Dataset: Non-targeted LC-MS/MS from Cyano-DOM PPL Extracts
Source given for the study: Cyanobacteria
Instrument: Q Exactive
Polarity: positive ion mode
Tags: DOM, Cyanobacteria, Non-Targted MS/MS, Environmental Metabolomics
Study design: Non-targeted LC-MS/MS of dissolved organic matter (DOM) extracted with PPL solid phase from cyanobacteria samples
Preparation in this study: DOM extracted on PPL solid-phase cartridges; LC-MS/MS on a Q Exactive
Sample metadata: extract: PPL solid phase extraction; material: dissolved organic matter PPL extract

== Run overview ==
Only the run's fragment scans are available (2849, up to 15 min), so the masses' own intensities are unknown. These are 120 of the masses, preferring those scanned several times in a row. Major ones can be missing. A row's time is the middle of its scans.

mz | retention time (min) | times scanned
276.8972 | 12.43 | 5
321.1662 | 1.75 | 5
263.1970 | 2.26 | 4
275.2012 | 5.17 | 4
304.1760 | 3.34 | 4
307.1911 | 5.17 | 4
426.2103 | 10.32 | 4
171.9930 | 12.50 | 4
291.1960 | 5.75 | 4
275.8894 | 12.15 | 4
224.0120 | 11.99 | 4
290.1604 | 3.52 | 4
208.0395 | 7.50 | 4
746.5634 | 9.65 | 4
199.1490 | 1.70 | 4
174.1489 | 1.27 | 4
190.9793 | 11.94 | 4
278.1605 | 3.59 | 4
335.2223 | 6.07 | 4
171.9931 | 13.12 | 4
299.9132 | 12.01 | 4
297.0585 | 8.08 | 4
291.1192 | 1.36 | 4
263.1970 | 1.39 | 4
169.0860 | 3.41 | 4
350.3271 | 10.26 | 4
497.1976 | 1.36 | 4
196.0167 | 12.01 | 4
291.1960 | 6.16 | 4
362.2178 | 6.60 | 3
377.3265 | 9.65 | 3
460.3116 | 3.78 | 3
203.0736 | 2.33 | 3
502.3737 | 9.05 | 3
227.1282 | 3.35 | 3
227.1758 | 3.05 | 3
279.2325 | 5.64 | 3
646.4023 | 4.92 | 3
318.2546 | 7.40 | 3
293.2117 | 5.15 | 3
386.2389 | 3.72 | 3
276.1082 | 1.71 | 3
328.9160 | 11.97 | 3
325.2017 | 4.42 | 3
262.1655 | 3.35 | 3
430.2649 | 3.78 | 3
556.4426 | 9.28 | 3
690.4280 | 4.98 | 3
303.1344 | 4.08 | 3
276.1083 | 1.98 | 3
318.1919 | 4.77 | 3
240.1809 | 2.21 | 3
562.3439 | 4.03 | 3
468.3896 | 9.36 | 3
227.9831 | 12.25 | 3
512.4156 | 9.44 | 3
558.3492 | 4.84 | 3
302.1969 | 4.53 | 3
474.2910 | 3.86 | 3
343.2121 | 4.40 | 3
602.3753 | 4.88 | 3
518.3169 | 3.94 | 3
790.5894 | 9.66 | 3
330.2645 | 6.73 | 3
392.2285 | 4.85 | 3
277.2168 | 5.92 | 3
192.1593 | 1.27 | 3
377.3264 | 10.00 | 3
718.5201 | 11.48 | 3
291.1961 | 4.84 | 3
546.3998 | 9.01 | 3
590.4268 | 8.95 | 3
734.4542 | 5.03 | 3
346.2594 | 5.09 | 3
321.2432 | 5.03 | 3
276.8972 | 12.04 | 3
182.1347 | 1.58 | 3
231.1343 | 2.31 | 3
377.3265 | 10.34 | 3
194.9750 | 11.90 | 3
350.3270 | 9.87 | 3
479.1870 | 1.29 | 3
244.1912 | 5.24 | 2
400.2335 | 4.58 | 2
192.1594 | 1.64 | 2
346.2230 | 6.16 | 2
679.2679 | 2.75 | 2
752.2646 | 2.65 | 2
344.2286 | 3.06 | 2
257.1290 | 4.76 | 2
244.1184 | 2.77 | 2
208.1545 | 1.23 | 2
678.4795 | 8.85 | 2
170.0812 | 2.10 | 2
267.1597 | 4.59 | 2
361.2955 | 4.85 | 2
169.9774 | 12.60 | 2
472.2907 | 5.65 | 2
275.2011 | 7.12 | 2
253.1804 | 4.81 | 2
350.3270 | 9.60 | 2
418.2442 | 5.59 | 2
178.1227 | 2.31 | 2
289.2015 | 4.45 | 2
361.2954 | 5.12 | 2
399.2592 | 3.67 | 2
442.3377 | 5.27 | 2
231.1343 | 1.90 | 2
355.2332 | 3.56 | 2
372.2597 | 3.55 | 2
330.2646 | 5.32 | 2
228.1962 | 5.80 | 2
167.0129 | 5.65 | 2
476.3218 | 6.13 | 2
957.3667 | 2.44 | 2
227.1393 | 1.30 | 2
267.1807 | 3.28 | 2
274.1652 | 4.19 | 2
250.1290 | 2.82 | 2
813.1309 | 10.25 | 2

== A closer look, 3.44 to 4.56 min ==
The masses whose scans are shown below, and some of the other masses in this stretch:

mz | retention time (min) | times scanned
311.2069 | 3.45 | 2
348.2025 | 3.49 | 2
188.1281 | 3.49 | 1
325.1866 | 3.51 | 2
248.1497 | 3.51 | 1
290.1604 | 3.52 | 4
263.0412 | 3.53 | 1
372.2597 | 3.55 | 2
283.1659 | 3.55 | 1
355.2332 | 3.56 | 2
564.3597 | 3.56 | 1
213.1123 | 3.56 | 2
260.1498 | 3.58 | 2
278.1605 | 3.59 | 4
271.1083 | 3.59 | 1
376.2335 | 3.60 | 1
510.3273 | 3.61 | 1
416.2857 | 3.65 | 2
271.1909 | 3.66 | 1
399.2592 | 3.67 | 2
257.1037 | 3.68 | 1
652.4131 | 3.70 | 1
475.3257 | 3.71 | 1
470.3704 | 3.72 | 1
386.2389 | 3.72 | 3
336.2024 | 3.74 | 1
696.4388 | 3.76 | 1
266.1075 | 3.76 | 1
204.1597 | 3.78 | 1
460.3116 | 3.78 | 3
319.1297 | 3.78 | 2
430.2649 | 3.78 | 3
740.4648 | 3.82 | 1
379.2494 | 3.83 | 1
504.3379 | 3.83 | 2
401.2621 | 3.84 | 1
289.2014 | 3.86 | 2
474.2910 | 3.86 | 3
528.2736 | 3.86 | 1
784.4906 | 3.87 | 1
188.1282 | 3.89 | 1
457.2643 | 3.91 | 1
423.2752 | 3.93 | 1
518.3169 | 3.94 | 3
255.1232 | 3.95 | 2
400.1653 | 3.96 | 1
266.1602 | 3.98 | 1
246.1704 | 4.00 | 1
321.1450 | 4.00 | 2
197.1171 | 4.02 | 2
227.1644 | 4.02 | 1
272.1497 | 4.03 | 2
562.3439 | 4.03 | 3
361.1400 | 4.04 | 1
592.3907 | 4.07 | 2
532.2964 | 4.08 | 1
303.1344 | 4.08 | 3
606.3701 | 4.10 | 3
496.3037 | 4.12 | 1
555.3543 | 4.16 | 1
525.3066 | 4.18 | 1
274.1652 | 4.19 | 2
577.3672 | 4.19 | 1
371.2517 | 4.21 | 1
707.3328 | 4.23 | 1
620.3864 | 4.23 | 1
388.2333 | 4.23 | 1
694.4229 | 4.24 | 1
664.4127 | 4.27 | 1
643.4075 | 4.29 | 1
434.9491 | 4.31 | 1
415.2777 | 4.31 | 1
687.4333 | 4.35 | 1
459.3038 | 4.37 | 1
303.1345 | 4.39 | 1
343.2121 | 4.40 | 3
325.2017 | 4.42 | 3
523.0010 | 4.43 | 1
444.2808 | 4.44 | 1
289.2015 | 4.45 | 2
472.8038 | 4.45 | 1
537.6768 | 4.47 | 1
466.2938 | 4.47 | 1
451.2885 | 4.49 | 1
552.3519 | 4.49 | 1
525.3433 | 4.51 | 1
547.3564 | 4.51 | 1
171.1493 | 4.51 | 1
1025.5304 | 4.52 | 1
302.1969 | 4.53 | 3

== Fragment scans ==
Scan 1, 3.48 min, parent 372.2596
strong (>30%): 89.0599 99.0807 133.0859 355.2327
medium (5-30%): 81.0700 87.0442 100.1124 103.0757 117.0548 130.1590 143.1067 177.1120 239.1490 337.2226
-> Ion C16H38NO8+, likely [M+NH4]+ of C16H34O8; structure open. Estimated probability 0.99.
Peaks: 81.0700 C6H9+ | 87.0442 C4H7O2+ | 89.0599 C4H9O2+ | 99.0807 C6H11O+ | 103.0757 C5H11O2+ | 117.0548 C5H9O3+ | 133.0859 C6H13O3+ | 143.1067 C8H15O2+ | 177.1120 C8H17O4+ | 239.1490 C10H23O6+ | 337.2226 C16H33O7+ loss of H2O + NH3 | 355.2327 C16H35O8+ loss of NH3

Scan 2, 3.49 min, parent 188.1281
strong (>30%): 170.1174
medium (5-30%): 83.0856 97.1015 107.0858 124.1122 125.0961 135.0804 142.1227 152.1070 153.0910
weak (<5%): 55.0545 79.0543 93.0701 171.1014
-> [M+H]+ of C9H17NO3; best candidate, uncertain: 9-amino-9-oxononanoic acid, NC(=O)CCCCCCCC(=O)O. Estimated probability 0.53. Class: Fatty Acyls.
Peaks: 83.0856 C6H11+ | 97.1015 C7H13+ loss of C2H5NO3 | 107.0858 C8H11+ | 124.1122 C8H14N+ loss of CH2O2 + H2O | 125.0961 C8H13O+ loss of CH5NO2 | 135.0804 C9H11O+ loss of 2 H2O + NH3 | 142.1227 C8H16NO+ loss of CH2O2 | 152.1070 C9H14NO+ loss of 2 H2O | 153.0910 C9H13O2+ loss of H2O + NH3 | 170.1174 C9H16NO2+ loss of H2O | 171.1014 C9H15O3+ loss of NH3
Chance of each structure for C9H17NO3 [M+H]+: 9-amino-9-oxononanoic acid, NC(=O)CCCCCCCC(=O)O, p=0.53 | 8-amino-7-oxononanoic acid, CC(N)C(=O)CCCCCC(=O)O, p=0.07 | 8-amino-2-methyl-8-oxooctanoic acid, CC(CCCCCC(N)=O)C(=O)O, p=0.05 | not listed, p=0.35

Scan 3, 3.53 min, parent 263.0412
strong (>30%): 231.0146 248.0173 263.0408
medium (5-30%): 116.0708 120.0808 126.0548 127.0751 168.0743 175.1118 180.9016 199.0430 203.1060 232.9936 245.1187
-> Mass differences fit CH4O to 231.0146. By mass alone: 126.0548 C6H8NO2+, 116.0708 C5H10NO2+.

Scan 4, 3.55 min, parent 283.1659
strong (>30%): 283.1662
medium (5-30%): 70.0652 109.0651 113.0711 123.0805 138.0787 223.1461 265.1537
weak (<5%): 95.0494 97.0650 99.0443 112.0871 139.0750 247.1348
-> C14H23N2O4+ fits the precursor's mass; [M+H]+ of C14H22N2O4. Structure not assigned.
Peaks: 70.0652 C4H8N+ | 95.0494 C6H7O+ | 97.0650 C6H9O+ | 99.0443 C5H7O2+ | 109.0651 C7H9O+ | 113.0711 C5H9N2O+ | 123.0805 C8H11O+ | 138.0787 C7H10N2O+• | 139.0750 C8H11O2+ | 265.1537 C14H21N2O3+ loss of H2O | 283.1662 precursor

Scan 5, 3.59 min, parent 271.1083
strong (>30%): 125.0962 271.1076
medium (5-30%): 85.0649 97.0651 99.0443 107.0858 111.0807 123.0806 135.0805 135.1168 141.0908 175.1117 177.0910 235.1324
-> Mass differences fit HCl to 235.1324. By mass alone: 135.1168 C10H15+, 135.0805 C9H11O+, 125.0962 C8H13O+, 123.0806 C8H11O+, 111.0807 C7H11O+, 107.0858 C8H11+, 99.0443 C5H7O2+, 97.0651 C6H9O+, 85.0649 C5H9O+.

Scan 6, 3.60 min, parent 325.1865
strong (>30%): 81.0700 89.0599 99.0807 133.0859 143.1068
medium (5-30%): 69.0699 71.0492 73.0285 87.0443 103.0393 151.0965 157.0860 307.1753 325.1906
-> Ion C14H29O8+, likely [M+H]+ of C14H28O8; structure open. Estimated probability 0.93.
Peaks: 69.0699 C5H9+ | 71.0492 C4H7O+ | 73.0285 C3H5O2+ | 81.0700 C6H9+ | 87.0443 C4H7O2+ | 89.0599 C4H9O2+ | 99.0807 C6H11O+ | 103.0393 C4H7O3+ | 133.0859 C6H13O3+ | 143.1068 C8H15O2+ | 151.0965 C6H15O4+ | 157.0860 C8H13O3+ | 307.1753 C14H27O7+ loss of H2O

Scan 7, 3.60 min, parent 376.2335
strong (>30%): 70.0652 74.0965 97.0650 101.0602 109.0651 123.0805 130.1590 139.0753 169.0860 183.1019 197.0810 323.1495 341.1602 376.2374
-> Tentative composition C18H34NO7+. Estimated probability 0.76.
Peaks: 97.0650 C6H9O+ | 101.0602 C5H9O2+ | 109.0651 C7H9O+ | 123.0805 C8H11O+ | 139.0753 C8H11O2+ | 169.0860 C9H13O3+ | 183.1019 C10H15O3+ | 197.0810 C10H13O4+ | 376.2374 precursor

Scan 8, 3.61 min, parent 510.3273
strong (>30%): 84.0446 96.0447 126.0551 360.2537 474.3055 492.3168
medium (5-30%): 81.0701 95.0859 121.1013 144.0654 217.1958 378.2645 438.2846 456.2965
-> Ion C24H48NO10+, likely [M+H]+ of C24H47NO10; structure open. Estimated probability 0.79.
Peaks: 81.0701 C6H9+ | 84.0446 C4H6NO+ | 95.0859 C7H11+ | 96.0447 C5H6NO+ | 121.1013 C9H13+ | 126.0551 C6H8NO2+ | 144.0654 C6H10NO3+ | 217.1958 C16H25+ | 360.2537 C22H34NO3+ | 378.2645 C22H36NO4+ | 438.2846 C24H40NO6+ | 456.2965 C24H42NO7+ loss of 3 H2O | 474.3055 C24H44NO8+ loss of 2 H2O | 492.3168 C24H46NO9+ loss of H2O

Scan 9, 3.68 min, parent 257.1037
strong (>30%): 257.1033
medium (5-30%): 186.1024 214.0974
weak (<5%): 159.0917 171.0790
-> Likely Lumiflavin, Cc1cc2nc3c(O)nc(=O)nc-3n(C)c2cc1C (C13H12N4O2, [M+H]+). Estimated probability 0.82. Class: Pteridines and derivatives.
Peaks: 186.1024 C11H12N3+ loss of C2HNO2 | 214.0974 C12H12N3O+ loss of HNCO | 257.1033 precursor
Chance of each structure for C13H12N4O2 [M+H]+: Lumiflavin, Cc1cc2nc3c(O)nc(=O)nc-3n(C)c2cc1C, p=0.82 | not listed, p=0.18

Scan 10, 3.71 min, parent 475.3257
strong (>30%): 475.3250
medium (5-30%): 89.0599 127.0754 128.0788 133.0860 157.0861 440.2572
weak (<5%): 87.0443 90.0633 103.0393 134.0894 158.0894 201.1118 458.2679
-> [M+Na]+ of C24H44N4O4; best candidate, uncertain: O=C1CCCCC(=O)NCCCCCCNC(=O)CCCCC(=O)NCCCCCCN1. Estimated probability 0.62. Class: Lactams. Another ion of the same compound would help confirm this.
Peaks: 87.0443 C4H7O2+ | 103.0393 C4H7O3+ | 127.0754 C7H11O2+ | 157.0861 C8H13O3+ | 158.0894 C4H13N3NaO2+ | 475.3250 precursor

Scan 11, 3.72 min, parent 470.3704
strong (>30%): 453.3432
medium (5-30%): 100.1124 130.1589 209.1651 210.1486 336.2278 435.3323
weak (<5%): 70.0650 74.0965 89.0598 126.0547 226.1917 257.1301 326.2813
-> Comes out with scan 10, and together they fit one molecule, C24H44N4O4, as [M+Na]+ there and [M+NH4]+ here. [M+NH4]+ of C24H44N4O4; best candidate, uncertain: O=C1CCCCC(=O)NCCCCCCNC(=O)CCCCC(=O)NCCCCCCN1. Estimated probability 0.65.
Peaks: 100.1124 C6H14N+ | 130.1589 C8H20N+ | 209.1651 C12H21N2O+ | 210.1486 C12H20NO2+ | 226.1917 C12H24N3O+ | 435.3323 C24H43N4O3+ loss of H2O + NH3 | 453.3432 C24H45N4O4+ loss of NH3
Chance of each structure for C24H44N4O4 [M+NH4]+: O=C1CCCCC(=O)NCCCCCCNC(=O)CCCCC(=O)NCCCCCCN1, p=0.65 | not listed, p=0.35

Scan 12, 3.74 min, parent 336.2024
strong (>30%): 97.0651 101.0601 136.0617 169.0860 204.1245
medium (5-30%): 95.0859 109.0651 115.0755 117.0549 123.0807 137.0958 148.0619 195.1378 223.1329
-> Ion C15H30NO7+, likely [M+NH4]+ of C15H26O7; structure open. Estimated probability 0.80.
Peaks: 95.0859 C7H11+ | 97.0651 C6H9O+ | 101.0601 C5H9O2+ | 109.0651 C7H9O+ | 115.0755 C6H11O2+ | 117.0549 C5H9O3+ | 123.0807 C8H11O+ | 137.0958 C9H13O+ | 169.0860 C9H13O3+ | 195.1378 C12H19O2+ | 223.1329 C13H19O3+

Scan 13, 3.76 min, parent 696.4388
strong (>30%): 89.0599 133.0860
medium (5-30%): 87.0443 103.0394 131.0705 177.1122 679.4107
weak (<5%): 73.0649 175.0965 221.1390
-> Likely HO-PEG15-OH, OCCOCCOCCOCCOCCOCCOCCOCCOCCOCCOCCOCCOCCOCCOCCO (C30H62O16, [M+NH4]+). Estimated probability 0.89. Class: Organooxygen compounds.
Peaks: 87.0443 C4H7O2+ | 89.0599 C4H9O2+ from *CCOCCO | 103.0394 C4H7O3+ | 131.0705 C6H11O3+ | 133.0860 C6H13O3+ from *CCOCCOCCO | 175.0965 C8H15O4+ | 177.1122 C8H17O4+ from *CCOCCOCCOCCO | 679.4107 C30H63O16+ loss of NH3
Chance of each structure for C30H62O16 [M+NH4]+: HO-PEG15-OH, OCCOCCOCCOCCOCCOCCOCCOCCOCCOCCOCCOCCOCCOCCOCCO, p=0.89 | not listed, p=0.11

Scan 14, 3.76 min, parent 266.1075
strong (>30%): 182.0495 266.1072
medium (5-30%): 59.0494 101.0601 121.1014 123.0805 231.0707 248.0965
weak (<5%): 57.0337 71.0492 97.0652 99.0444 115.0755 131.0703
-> Likely CSc1nc(NCC=C(C)CO)c2[nH]cnc2n1 (C11H15N5OS, [M+H]+). Estimated probability 0.73. Class: Imidazopyrimidines.
Peaks: 59.0494 C3H7O+ | 71.0492 C4H7O+ from *C=C(C)CO | 97.0652 C6H9O+ | 123.0805 C8H11O+ | 182.0495 C6H8N5S+ from *Nc1nc(SC)nc2nc[nH]c12 | 231.0707 C11H11N4S+ loss of H2O + NH3 | 248.0965 C11H14N5S+ loss of H2O | 266.1072 precursor
Chance of each structure for C11H15N5OS [M+H]+: CSc1nc(NCC=C(C)CO)c2[nH]cnc2n1, p=0.73 | CSc1nc(NC(O)C=C(C)C)c2[nH]cnc2n1, p=0.03 | not listed, p=0.24

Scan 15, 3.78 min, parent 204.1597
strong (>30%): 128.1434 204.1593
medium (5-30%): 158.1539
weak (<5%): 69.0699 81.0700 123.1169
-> [M+H]+ of C10H21NO3; best candidate, uncertain: 3-amino-2-hydroxydecanoic acid, CCCCCCCC(N)C(O)C(=O)O. Estimated probability 0.64.
Peaks: 128.1434 C8H18N+ loss of C2H4O3 | 158.1539 C9H20NO+ loss of CH2O2 | 204.1593 precursor
Chance of each structure for C10H21NO3 [M+H]+: 3-amino-2-hydroxydecanoic acid, CCCCCCCC(N)C(O)C(=O)O, p=0.64 | not listed, p=0.36

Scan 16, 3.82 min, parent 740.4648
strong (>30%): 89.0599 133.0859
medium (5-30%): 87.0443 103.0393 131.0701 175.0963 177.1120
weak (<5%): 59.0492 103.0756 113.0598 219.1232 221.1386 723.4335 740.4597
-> Likely HO-PEG16-OH, OCCOCCOCCOCCOCCOCCOCCOCCOCCOCCOCCOCCOCCOCCOCCOCCO (C32H66O17, [M+NH4]+). Estimated probability 0.82. Class: Organooxygen compounds.
Peaks: 59.0492 C3H7O+ | 87.0443 C4H7O2+ | 89.0599 C4H9O2+ from *CCOCCO | 103.0393 C4H7O3+ | 131.0701 C6H11O3+ | 133.0859 C6H13O3+ from *CCOCCOCCO | 175.0963 C8H15O4+ | 177.1120 C8H17O4+ from *CCOCCOCCOCCO | 740.4597 precursor
Chance of each structure for C32H66O17 [M+NH4]+: HO-PEG16-OH, OCCOCCOCCOCCOCCOCCOCCOCCOCCOCCOCCOCCOCCOCCOCCOCCO, p=0.82 | not listed, p=0.18

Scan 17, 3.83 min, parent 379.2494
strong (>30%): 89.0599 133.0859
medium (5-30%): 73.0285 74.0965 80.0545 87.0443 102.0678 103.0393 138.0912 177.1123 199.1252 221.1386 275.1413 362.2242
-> Tentative composition C22H35O5+. A better scan would help confirm this. Estimated probability 0.75.
Peaks: 73.0285 C3H5O2+ | 87.0443 C4H7O2+ | 103.0393 C4H7O3+

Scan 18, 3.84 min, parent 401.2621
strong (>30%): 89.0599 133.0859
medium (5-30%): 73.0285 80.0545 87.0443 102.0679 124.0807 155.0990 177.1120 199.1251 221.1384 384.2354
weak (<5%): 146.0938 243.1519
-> By mass alone: 133.0859 C6H13O3+, 89.0599 C4H9O2+, 87.0443 C4H7O2+, 73.0285 C3H5O2+. Possible markers: 133.0859 (polyethylene glycol unit), 89.0599 (polyethylene glycol unit).

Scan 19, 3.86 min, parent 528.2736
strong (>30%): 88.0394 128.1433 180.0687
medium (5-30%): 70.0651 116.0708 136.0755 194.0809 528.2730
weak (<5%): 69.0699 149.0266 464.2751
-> Tentative composition C25H42N3O7S+. Estimated probability 0.89.
Peaks: 70.0651 C4H8N+ | 88.0394 C3H6NO2+ | 116.0708 C5H10NO2+ | 128.1433 C8H18N+ | 136.0755 C8H10NO+ | 180.0687 C6H14NO3S+ | 194.0809 C10H12NO3+ | 528.2730 precursor

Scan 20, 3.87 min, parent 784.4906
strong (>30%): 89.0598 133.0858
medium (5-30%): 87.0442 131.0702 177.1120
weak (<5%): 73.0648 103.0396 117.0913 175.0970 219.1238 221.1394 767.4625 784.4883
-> Likely HO-PEG17-OH, OCCOCCOCCOCCOCCOCCOCCOCCOCCOCCOCCOCCOCCOCCOCCOCCOCCO (C34H70O18, [M+NH4]+). Estimated probability 0.87.
Peaks: 87.0442 C4H7O2+ | 89.0598 C4H9O2+ from *CCOCCO | 131.0702 C6H11O3+ | 133.0858 C6H13O3+ from *CCOCCOCCO | 175.0970 C8H15O4+ | 177.1120 C8H17O4+ from *CCOCCOCCOCCO | 221.1394 C10H21O5+ from *CCOCCOCCOCCOCCO | 767.4625 C34H71O18+ loss of NH3 | 784.4883 precursor
Chance of each structure for C34H70O18 [M+NH4]+: HO-PEG17-OH, OCCOCCOCCOCCOCCOCCOCCOCCOCCOCCOCCOCCOCCOCCOCCOCCOCCO, p=0.87 | not listed, p=0.13

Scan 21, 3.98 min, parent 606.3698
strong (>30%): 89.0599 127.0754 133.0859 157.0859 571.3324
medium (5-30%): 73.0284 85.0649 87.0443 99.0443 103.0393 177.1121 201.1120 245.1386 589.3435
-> Ion C26H56NO14+, likely [M+NH4]+ of C26H52O14; structure open. Estimated probability 0.90.
Peaks: 73.0284 C3H5O2+ | 85.0649 C5H9O+ | 87.0443 C4H7O2+ | 89.0599 C4H9O2+ | 99.0443 C5H7O2+ | 103.0393 C4H7O3+ | 127.0754 C7H11O2+ | 133.0859 C6H13O3+ | 157.0859 C8H13O3+ | 177.1121 C8H17O4+ | 201.1120 C10H17O4+ | 245.1386 C12H21O5+ | 571.3324 C26H51O13+ loss of H2O + NH3 | 589.3435 C26H53O14+ loss of NH3

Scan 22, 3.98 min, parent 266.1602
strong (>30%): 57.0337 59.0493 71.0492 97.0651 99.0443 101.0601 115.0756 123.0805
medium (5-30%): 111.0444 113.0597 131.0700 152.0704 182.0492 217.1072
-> The ion is C11H24NO6+. Estimated probability 0.94.
Peaks: 57.0337 C3H5O+ | 59.0493 C3H7O+ | 71.0492 C4H7O+ | 97.0651 C6H9O+ | 99.0443 C5H7O2+ | 101.0601 C5H9O2+ | 111.0444 C6H7O2+ | 113.0597 C6H9O2+ | 115.0756 C6H11O2+ | 123.0805 C8H11O+ | 131.0700 C6H11O3+ | 152.0704 C8H10NO2+ | 217.1072 C10H17O5+

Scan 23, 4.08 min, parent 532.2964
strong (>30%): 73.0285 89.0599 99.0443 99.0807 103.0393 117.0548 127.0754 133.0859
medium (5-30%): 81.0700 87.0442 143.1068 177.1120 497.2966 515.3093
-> Ion C22H46NO13+, likely [M+NH4]+ of C22H42O13; structure open. Estimated probability 0.96.
Peaks: 73.0285 C3H5O2+ | 81.0700 C6H9+ | 87.0442 C4H7O2+ | 89.0599 C4H9O2+ | 99.0443 C5H7O2+ | 99.0807 C6H11O+ | 103.0393 C4H7O3+ | 117.0548 C5H9O3+ | 127.0754 C7H11O2+ | 133.0859 C6H13O3+ | 143.1068 C8H15O2+ | 177.1120 C8H17O4+
Chance of each structure for C22H42O13 [M+NH4]+: O=C(O)CCOCCOCCOCCOCCOCCOCCOCCOCCOCCC(=O)O, p=0.10 | not listed, p=0.90

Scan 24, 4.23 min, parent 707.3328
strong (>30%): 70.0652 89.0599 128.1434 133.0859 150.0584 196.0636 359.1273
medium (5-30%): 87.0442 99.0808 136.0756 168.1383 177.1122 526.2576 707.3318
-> Ion C34H51N4O10S+, likely [M+H]+ of C34H50N4O10S; structure open. Estimated probability 0.99. Class: Peptidomimetics.
Peaks: 70.0652 C4H8N+ | 87.0442 C4H7O2+ | 99.0808 C6H11O+ | 128.1434 C8H18N+ | 136.0756 C8H10NO+ | 150.0584 C5H12NO2S+ | 168.1383 C10H18NO+ | 196.0636 C6H14NO4S+ | 707.3318 precursor
Chance of each structure for C34H50N4O10S [M+H]+: CCCCCCCC(N)C(O)C(=O)NC(Cc1ccc(O)cc1)C(=O)N(C)C(CCS(C)(=O)=O)C(=O)NC(Cc1ccc(O)cc1)C(=O)O (in silico), p=0.21 | not listed, p=0.79

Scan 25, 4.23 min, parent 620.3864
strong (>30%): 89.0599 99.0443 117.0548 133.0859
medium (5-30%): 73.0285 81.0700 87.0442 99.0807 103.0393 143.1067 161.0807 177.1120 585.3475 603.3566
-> Ion C27H58NO14+, likely [M+NH4]+ of C27H54O14; structure open. Estimated probability 0.99.
Peaks: 73.0285 C3H5O2+ | 81.0700 C6H9+ | 87.0442 C4H7O2+ | 89.0599 C4H9O2+ | 99.0443 C5H7O2+ | 99.0807 C6H11O+ | 103.0393 C4H7O3+ | 117.0548 C5H9O3+ | 133.0859 C6H13O3+ | 143.1067 C8H15O2+ | 161.0807 C7H13O4+ | 177.1120 C8H17O4+ | 585.3475 C27H53O13+ loss of H2O + NH3 | 603.3566 C27H55O14+ loss of NH3

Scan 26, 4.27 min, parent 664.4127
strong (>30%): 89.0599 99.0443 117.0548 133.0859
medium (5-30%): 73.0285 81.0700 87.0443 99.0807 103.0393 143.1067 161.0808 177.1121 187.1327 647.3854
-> Ion C29H62NO15+, likely [M+NH4]+ of C29H58O15; structure open. Estimated probability 0.96.
Peaks: 73.0285 C3H5O2+ | 81.0700 C6H9+ | 87.0443 C4H7O2+ | 89.0599 C4H9O2+ | 99.0443 C5H7O2+ | 99.0807 C6H11O+ | 103.0393 C4H7O3+ | 117.0548 C5H9O3+ | 133.0859 C6H13O3+ | 143.1067 C8H15O2+ | 161.0808 C7H13O4+ | 177.1121 C8H17O4+ | 187.1327 C10H19O3+ | 647.3854 C29H59O15+ loss of NH3

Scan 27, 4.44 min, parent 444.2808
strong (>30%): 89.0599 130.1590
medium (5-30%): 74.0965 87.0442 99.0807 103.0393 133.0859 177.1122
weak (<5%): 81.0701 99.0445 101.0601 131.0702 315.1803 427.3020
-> The ion is C19H42NO10+. Estimated probability 0.95.
Peaks: 87.0442 C4H7O2+ | 89.0599 C4H9O2+ | 99.0807 C6H11O+ | 101.0601 C5H9O2+ | 103.0393 C4H7O3+ | 133.0859 C6H13O3+ | 177.1122 C8H17O4+

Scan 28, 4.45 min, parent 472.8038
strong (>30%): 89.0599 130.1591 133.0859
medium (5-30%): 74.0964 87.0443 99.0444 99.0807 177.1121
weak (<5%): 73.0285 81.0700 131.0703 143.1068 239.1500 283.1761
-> By mass alone: 133.0859 C6H13O3+, 130.1591 C8H20N+, 99.0807 C6H11O+, 99.0444 C5H7O2+, 89.0599 C4H9O2+, 87.0443 C4H7O2+, 74.0964 C4H12N+. Possible markers: 133.0859 (polyethylene glycol unit), 89.0599 (polyethylene glycol unit).

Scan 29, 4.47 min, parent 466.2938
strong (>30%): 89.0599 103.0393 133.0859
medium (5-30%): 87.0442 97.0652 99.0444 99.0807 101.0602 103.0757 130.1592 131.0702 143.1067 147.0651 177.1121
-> Formula candidates: C22H45NO7P+, score 0.85; C24H40N3O6+, score 0.08. Under C22H45NO7P+: assigned product ions: 177.1121 C8H17O4+, 147.0651 C6H11O4+, 143.1067 C8H15O2+, 133.0859 C6H13O3+, 131.0702 C6H11O3+, 130.1592 C8H20N+, 103.0757 C5H11O2+, 103.0393 C4H7O3+, 101.0602 C5H9O2+, 99.0807 C6H11O+, 99.0444 C5H7O2+, 97.0652 C6H9O+, 89.0599 C4H9O2+, 87.0442 C4H7O2+.

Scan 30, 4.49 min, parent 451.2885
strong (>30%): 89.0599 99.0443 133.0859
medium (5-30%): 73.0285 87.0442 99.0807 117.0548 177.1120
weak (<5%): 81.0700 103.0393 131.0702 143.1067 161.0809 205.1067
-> By mass alone: 133.0859 C6H13O3+, 117.0548 C5H9O3+, 99.0807 C6H11O+, 99.0443 C5H7O2+, 89.0599 C4H9O2+, 87.0442 C4H7O2+, 73.0285 C3H5O2+. Possible markers: 133.0859 (polyethylene glycol unit), 89.0599 (polyethylene glycol unit).

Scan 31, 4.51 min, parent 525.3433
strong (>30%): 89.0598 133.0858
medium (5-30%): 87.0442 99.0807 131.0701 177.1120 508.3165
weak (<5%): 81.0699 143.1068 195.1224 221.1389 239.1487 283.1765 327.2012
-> Level 4: C29H49O8+.
Peaks: 87.0442 C4H7O2+ | 99.0807 C6H11O+ | 131.0701 C6H11O3+ | 143.1068 C8H15O2+ | 239.1487 C10H23O6+ | 283.1765 C12H27O7+

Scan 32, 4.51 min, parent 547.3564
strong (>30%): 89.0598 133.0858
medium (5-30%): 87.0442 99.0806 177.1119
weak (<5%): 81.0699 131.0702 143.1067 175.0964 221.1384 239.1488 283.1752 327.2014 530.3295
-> By mass alone: 133.0858 C6H13O3+, 99.0806 C6H11O+, 89.0598 C4H9O2+, 87.0442 C4H7O2+. Possible markers: 133.0858 (polyethylene glycol unit), 89.0598 (polyethylene glycol unit).

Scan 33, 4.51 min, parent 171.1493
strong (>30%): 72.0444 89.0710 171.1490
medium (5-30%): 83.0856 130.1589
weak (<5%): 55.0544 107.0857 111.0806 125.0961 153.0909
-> [M+H]+ of C9H18N2O; best candidate, uncertain: 3-Cyclohexyl-1,1-dimethylurea, CN(C)C(=O)NC1CCCCC1. Estimated probability 0.53.
Peaks: 55.0544 C4H7+ | 72.0444 C3H6NO+ loss of C6H13N | 83.0856 C6H11+ loss of C3H8N2O | 89.0710 C3H9N2O+ loss of C6H10 | 111.0806 C7H11O+ loss of C2H8N2 | 125.0961 C8H13O+ loss of CH6N2 | 171.1490 precursor
Chance of each structure for C9H18N2O [M+H]+: 3-Cyclohexyl-1,1-dimethylurea, CN(C)C(=O)NC1CCCCC1, p=0.53 | not listed, p=0.47

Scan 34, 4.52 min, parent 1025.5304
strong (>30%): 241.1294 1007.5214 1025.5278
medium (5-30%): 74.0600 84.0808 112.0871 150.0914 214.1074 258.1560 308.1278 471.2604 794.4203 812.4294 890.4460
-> Tentative composition C49H73N10O14+. Another ion of the same compound would help confirm this. Estimated probability 0.54.
Peaks: 74.0600 C3H8NO+ | 84.0808 C5H10N+ | 112.0871 C5H10N3+ | 150.0914 C9H12NO+ | 214.1074 C10H16NO4+ | 241.1294 C10H17N4O3+ | 258.1560 C10H20N5O3+ | 1007.5214 C49H71N10O13+ loss of H2O | 1025.5278 precursor

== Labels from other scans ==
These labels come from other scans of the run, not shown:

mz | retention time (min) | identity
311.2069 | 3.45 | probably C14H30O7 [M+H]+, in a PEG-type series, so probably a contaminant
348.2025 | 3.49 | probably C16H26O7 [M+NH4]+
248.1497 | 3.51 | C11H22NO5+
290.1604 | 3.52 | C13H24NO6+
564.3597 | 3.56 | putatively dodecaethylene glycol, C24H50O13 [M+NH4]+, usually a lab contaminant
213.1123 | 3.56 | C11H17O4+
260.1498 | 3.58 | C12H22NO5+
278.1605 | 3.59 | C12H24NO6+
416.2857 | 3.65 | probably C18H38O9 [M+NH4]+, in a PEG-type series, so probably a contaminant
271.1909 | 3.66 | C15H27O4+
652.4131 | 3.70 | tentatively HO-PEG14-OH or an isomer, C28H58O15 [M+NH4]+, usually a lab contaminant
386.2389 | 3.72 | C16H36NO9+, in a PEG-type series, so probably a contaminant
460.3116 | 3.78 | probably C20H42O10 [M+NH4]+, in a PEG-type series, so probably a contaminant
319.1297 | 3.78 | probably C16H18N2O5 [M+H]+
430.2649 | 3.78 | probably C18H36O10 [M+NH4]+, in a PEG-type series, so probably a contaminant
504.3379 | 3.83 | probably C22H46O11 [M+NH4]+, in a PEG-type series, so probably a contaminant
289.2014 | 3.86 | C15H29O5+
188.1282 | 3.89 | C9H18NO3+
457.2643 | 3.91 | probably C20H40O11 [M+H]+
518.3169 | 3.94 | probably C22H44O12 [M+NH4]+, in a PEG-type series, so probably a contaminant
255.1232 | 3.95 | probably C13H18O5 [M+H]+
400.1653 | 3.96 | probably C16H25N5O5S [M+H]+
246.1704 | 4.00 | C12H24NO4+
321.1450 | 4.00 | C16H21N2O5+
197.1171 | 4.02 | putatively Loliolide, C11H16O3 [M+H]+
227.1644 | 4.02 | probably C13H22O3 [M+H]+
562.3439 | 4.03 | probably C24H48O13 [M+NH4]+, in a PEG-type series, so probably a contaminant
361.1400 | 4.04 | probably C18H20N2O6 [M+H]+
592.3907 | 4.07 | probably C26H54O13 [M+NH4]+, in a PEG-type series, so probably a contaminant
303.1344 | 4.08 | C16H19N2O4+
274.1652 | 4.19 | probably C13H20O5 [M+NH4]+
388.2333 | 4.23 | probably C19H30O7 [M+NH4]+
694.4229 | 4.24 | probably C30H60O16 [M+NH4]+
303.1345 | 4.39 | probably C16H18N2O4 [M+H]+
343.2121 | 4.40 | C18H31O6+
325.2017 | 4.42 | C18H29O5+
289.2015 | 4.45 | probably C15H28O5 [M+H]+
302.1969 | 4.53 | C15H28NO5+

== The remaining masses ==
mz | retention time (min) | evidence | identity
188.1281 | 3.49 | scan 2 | tentatively 9-amino-9-oxononanoic acid, C9H17NO3 [M+H]+
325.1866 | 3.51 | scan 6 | probably C14H28O8 [M+H]+
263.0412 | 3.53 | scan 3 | no label
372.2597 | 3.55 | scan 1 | probably C16H34O8 [M+NH4]+, in a PEG-type series, so probably a contaminant
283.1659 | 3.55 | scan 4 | probably C14H22N2O4 [M+H]+
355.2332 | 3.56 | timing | probably [M+H]+ of the molecule that gives 372.2597 (C16H34O8), in a PEG-type series, so probably a contaminant
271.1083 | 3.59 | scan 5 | no label
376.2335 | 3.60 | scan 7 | tentatively C18H34NO7+
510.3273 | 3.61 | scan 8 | probably C24H47NO10 [M+H]+
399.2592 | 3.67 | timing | probably [M+H]+ of the molecule that gives 416.2857 (C18H38O9), in a PEG-type series, so probably a contaminant
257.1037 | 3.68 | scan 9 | likely Lumiflavin, C13H12N4O2 [M+H]+
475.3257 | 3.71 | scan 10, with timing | probably [M+Na]+ of the molecule that gives 470.3704 (tentatively O=C1CCCCC(=O)NCCCCCCNC(=O)CCCCC(=O)NCCCCCCN1), usually a lab contaminant
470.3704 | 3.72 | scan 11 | tentatively O=C1CCCCC(=O)NCCCCCCNC(=O)CCCCC(=O)NCCCCCCN1, C24H44N4O4 [M+NH4]+, usually a lab contaminant
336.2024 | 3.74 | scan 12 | probably C15H26O7 [M+NH4]+
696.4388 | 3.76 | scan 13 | likely HO-PEG15-OH, C30H62O16 [M+NH4]+, usually a lab contaminant
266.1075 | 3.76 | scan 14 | likely CSc1nc(NCC=C(C)CO)c2[nH]cnc2n1, C11H15N5OS [M+H]+
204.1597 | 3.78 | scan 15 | tentatively 3-amino-2-hydroxydecanoic acid, C10H21NO3 [M+H]+
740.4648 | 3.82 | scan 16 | likely HO-PEG16-OH, C32H66O17 [M+NH4]+, usually a lab contaminant
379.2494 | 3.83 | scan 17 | tentatively C22H35O5+, in a PEG-type series, so probably a contaminant
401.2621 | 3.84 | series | likely a PEG-type polymer or detergent, one of a series with steps of C2H4O
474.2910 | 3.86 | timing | probably [M+NH4]+ of the molecule that gives 457.2643 (C20H40O11)
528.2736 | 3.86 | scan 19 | tentatively C25H42N3O7S+
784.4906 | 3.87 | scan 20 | likely HO-PEG17-OH, C34H70O18 [M+NH4]+, usually a lab contaminant
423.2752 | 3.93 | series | likely a PEG-type polymer or detergent, one of a series with steps of C2H4O
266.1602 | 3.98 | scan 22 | C11H24NO6+
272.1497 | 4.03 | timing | probably [M+NH4]+ of the molecule that gives 255.1232 (C13H18O5)
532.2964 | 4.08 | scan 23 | probably C22H42O13 [M+NH4]+
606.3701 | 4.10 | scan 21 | probably C26H52O14 [M+NH4]+
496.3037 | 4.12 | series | likely a PEG-type polymer or detergent, one of a series with steps of C2H4O
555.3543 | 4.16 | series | likely a PEG-type polymer or detergent, one of a series with steps of C2H4O
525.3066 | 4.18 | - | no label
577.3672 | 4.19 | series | likely a PEG-type polymer or detergent, one of a series with steps of C2H4O
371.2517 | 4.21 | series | likely a PEG-type polymer or detergent, one of a series with steps of C2H4O
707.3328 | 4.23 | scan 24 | probably C34H50N4O10S [M+H]+
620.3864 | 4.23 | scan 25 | probably C27H54O14 [M+NH4]+
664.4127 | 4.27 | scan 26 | probably C29H58O15 [M+NH4]+
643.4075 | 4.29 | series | likely a PEG-type polymer or detergent, one of a series with steps of C2H4O
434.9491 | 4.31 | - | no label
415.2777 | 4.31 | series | likely a PEG-type polymer or detergent, one of a series with steps of C2H4O
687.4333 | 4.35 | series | likely a PEG-type polymer or detergent, one of a series with steps of C2H4O
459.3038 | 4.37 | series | likely a PEG-type polymer or detergent, one of a series with steps of C2H4O
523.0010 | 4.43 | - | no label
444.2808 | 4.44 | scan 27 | C19H42NO10+
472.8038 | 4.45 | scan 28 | no label
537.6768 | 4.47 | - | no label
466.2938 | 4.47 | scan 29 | no label
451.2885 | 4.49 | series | likely a PEG-type polymer or detergent, one of a series with steps of C2H4O
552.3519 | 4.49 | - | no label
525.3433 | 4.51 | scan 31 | C29H49O8+, in a PEG-type series, so probably a contaminant
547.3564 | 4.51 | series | likely a PEG-type polymer or detergent, one of a series with steps of C2H4O
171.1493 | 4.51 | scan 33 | tentatively 3-Cyclohexyl-1,1-dimethylurea, C9H18N2O [M+H]+
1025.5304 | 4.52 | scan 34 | tentatively C49H73N10O14+

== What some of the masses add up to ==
- At 3.55 min, 2 masses probably come from one molecule, C16H34O8, in a PEG-type series, so probably a contaminant: 372.2597 [M+NH4]+ and 355.2332 [M+H]+.
- At 3.65 min, 2 masses probably come from one molecule, C18H38O9, in a PEG-type series, so probably a contaminant: 416.2857 [M+NH4]+ and 399.2592 [M+H]+.
- At 3.72 min, 2 masses probably come from one molecule, tentatively O=C1CCCCC(=O)NCCCCCCNC(=O)CCCCC(=O)NCCCCCCN1 (C24H44N4O4), usually a lab contaminant: 470.3704 [M+NH4]+ and 475.3257 [M+Na]+.
- At 3.91 min, 2 masses probably come from one molecule, C20H40O11: 457.2643 [M+H]+ and 474.2910 [M+NH4]+.
- At 3.95 min, 2 masses probably come from one molecule, C13H18O5: 255.1232 [M+H]+ and 272.1497 [M+NH4]+.